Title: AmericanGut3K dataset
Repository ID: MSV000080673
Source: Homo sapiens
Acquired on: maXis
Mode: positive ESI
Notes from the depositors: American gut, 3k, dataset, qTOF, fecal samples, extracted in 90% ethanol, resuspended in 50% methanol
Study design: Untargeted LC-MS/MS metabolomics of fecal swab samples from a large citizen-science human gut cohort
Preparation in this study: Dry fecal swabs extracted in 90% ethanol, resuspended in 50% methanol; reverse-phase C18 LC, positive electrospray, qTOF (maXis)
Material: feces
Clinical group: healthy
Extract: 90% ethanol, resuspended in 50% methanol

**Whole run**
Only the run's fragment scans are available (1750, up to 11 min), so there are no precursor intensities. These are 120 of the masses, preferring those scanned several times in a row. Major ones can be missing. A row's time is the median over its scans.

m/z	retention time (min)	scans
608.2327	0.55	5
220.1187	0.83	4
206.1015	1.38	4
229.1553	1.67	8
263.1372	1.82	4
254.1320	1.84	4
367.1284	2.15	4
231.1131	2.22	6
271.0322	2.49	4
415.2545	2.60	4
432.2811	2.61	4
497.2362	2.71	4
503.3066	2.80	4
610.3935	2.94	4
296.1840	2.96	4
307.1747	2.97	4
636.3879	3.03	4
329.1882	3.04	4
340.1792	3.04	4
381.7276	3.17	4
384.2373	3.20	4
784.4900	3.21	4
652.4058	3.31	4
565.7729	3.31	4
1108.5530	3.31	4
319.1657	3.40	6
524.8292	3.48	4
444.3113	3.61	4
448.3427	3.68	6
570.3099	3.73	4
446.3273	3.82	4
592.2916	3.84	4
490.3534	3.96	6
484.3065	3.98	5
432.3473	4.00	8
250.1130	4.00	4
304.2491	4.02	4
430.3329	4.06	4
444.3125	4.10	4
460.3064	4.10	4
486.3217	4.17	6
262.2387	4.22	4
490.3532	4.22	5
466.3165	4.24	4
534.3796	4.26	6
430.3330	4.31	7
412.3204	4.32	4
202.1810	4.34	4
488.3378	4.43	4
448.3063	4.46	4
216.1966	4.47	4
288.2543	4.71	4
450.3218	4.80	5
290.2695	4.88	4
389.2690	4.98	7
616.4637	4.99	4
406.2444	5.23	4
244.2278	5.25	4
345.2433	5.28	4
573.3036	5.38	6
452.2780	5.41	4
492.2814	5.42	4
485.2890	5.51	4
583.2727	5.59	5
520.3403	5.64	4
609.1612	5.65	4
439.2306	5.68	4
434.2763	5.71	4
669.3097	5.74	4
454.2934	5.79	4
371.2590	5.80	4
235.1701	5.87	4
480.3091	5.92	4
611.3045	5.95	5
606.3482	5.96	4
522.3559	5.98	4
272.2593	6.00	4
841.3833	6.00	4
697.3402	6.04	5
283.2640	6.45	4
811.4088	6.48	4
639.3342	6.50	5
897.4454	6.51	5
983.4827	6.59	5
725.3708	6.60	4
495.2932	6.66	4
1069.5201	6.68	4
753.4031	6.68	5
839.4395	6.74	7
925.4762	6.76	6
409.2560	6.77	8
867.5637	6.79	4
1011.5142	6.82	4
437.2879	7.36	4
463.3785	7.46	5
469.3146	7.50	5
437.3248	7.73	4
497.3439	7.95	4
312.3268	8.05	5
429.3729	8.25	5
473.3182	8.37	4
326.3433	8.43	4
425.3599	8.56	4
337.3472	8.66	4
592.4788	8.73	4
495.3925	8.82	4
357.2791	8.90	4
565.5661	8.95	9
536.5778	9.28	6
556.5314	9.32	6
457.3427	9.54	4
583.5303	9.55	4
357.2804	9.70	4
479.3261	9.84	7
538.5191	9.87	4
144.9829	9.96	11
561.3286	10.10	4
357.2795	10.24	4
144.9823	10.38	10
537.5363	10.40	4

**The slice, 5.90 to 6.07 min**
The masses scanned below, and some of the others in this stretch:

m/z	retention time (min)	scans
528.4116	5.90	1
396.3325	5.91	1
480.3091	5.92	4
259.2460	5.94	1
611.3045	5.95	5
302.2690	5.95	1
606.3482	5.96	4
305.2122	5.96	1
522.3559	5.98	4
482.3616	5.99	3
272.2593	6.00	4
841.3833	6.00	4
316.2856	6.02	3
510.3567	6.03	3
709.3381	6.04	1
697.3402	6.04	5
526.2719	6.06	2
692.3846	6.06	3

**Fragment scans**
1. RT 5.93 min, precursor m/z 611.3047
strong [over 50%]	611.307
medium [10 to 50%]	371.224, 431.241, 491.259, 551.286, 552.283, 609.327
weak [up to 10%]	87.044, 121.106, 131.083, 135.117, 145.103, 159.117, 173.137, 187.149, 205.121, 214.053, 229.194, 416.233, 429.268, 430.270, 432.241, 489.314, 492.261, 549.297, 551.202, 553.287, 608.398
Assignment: Losses from the precursor: C6H12O6 to 431.241. Tentative composition C29H48NaO12+. This scan alone may not settle the call. Confidence 0.79.

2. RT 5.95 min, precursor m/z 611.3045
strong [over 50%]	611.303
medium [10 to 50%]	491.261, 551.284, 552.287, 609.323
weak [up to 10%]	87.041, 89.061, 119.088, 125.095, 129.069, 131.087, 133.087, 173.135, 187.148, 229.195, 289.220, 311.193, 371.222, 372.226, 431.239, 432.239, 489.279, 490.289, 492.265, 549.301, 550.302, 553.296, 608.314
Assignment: Losses from the precursor: C2H4O2 to 551.284, C6H12O6 to 431.239. Tentative composition C29H48NaO12+. This scan alone may not settle the call. Confidence 0.81.

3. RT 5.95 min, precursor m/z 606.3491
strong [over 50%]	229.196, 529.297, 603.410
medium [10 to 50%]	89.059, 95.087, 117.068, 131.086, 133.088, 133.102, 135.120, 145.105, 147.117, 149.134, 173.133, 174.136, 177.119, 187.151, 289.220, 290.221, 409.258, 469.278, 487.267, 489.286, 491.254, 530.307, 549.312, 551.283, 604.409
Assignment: Tentative composition C29H52NO12+. This scan alone may not settle the call. Confidence 0.80.

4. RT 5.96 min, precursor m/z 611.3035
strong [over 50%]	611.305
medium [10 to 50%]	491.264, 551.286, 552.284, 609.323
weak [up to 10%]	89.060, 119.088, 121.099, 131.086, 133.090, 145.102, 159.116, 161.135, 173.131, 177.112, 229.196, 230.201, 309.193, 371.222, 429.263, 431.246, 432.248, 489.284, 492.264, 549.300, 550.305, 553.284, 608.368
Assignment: Tentative composition C29H48NaO12+. This scan alone may not settle the call. Confidence 0.81.

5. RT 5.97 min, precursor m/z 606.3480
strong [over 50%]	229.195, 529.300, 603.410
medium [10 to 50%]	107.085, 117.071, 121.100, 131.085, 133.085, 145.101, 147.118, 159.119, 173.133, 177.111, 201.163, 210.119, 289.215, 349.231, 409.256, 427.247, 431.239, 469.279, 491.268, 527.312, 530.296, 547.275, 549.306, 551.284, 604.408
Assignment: Losses from the precursor: C3H9N to 547.275. Tentative composition C29H52NO12+. This scan alone may not settle the call. Confidence 0.81.

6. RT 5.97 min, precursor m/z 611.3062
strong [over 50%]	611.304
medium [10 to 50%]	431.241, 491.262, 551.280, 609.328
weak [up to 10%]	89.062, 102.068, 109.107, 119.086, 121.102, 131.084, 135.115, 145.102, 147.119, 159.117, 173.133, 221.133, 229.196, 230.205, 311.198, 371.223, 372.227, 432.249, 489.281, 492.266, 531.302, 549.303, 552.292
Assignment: Losses from the precursor: C6H12O6 to 431.241. Tentative composition C29H48NaO12+. This scan alone may not settle the call. Confidence 0.87.

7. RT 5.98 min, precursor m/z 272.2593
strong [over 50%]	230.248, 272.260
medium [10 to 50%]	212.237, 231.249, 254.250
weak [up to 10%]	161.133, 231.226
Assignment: Losses from the precursor: C2H2O to 230.248, C2H4O2 to 212.237. Composition C16H34NO2+; not identified further. This scan alone may not settle the call. Confidence 0.94.

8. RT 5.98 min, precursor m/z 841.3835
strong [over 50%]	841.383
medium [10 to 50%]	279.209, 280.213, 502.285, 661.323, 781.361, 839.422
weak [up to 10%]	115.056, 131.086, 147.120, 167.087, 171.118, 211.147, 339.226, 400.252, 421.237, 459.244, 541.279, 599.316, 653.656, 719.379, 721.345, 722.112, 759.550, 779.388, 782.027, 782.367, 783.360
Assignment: Losses from the precursor: C2H4O2 to 781.361, C6H12O6 to 661.323. Tentative composition C41H54N8NaO10+. This scan alone may not settle the call. Confidence 0.79.

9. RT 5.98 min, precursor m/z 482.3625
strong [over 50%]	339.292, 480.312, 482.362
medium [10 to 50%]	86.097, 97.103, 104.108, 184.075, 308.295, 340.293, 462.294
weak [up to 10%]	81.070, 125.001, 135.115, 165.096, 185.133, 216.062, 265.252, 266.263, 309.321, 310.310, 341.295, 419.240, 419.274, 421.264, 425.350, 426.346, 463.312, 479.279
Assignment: Tentative composition C24H53NO6P+. This scan alone may not settle the call.

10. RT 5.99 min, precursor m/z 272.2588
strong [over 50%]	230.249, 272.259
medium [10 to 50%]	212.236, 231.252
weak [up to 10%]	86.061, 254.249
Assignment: Losses from the precursor: C2H2O to 230.249, C2H4O2 to 212.236. Composition C16H34NO2+; not identified further. This scan alone may not settle the call.

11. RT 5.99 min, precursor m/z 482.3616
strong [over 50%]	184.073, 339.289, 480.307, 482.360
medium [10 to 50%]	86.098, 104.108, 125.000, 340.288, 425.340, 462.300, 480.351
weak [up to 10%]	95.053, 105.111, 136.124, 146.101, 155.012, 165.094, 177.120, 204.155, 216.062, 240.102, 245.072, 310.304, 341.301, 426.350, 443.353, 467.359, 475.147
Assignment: Fragment formulas: 425.340 C22H50O5P+, 339.289 C21H39O3+, 184.073 C5H15NO4P+, 125.000 C2H6O4P+. A weak lead: LPC O-16:0, C24H52NO6P, [M+H]+. Confidence 0.56.

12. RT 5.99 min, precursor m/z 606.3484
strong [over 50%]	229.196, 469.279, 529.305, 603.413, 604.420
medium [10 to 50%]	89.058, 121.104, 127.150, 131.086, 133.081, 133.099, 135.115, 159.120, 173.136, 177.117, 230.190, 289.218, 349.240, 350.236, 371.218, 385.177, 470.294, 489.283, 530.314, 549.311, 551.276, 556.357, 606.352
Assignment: Composition C29H52NO12+; not identified further. This scan alone may not settle the call.

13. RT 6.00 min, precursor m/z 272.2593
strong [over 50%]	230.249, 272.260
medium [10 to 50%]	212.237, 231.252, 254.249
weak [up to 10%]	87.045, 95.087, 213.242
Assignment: Losses from the precursor: H2O to 254.249, C2H2O to 230.249. Composition C16H34NO2+; not identified further. This scan alone may not settle the call. Confidence 0.96.

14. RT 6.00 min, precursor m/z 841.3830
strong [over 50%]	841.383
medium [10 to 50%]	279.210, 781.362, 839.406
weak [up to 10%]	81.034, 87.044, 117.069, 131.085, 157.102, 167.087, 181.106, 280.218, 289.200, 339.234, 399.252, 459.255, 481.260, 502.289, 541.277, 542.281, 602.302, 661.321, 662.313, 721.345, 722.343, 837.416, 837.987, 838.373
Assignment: Losses from the precursor: C2H4O2 to 781.362, C6H12O6 to 661.321. Tentative composition C41H54N8NaO10+. This scan alone may not settle the call. Confidence 0.78.

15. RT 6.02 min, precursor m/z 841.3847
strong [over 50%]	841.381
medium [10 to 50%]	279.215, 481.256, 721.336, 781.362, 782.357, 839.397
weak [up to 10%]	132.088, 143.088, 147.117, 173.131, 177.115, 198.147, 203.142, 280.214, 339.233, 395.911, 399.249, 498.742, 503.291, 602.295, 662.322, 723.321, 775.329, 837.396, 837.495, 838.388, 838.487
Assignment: Losses from the precursor: C2H4O2 to 781.362. Tentative composition C41H54N8NaO10+. This scan alone may not settle the call. Confidence 0.79.

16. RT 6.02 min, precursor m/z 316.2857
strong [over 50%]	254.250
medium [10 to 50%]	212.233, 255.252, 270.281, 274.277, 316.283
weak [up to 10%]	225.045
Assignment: Losses from the precursor: CH2O2 to 270.281. Tentative composition C18H38NO3+. This scan alone may not settle the call.

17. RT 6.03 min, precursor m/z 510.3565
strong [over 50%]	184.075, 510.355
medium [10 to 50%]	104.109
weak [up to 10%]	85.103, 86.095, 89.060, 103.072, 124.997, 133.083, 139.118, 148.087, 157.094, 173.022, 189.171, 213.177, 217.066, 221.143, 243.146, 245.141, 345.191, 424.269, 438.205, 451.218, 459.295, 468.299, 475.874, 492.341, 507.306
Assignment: Assigned product ions: 492.341 C25H51NO6P+, 184.075 C12H10NO+, 173.022 C3H10O6P+. Ion C25H53NO7P+, likely [M+H]+ of C25H52NO7P; structure open. Confidence 0.83. Class: Glycerophospholipids.

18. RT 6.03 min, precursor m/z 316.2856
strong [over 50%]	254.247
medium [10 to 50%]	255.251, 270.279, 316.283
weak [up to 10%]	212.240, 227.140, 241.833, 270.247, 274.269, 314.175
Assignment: Losses from the precursor: CH2O2 to 270.279. Composition C18H38NO3+; not identified further. This scan alone may not settle the call. Confidence 0.91.

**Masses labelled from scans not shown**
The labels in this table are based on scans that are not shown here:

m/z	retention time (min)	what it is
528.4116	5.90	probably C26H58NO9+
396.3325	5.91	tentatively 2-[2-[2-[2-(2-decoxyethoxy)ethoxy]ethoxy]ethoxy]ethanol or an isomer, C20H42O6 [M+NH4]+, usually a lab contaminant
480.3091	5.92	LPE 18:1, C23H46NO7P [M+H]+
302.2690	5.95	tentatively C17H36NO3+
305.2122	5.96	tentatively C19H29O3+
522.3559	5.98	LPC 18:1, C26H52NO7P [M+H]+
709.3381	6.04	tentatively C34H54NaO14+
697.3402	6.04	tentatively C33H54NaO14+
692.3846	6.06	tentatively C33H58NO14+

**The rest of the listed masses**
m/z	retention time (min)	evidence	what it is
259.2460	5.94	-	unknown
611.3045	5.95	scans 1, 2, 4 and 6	tentatively C29H48NaO12+
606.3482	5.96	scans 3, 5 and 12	tentatively C29H52NO12+
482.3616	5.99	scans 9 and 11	tentatively LPC O-16:0, C24H52NO6P [M+H]+
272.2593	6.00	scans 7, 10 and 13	probably C16H34NO2+
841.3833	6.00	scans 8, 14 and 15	tentatively C41H54N8NaO10+
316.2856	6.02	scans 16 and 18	tentatively C18H38NO3+
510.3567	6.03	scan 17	probably C25H52NO7P [M+H]+
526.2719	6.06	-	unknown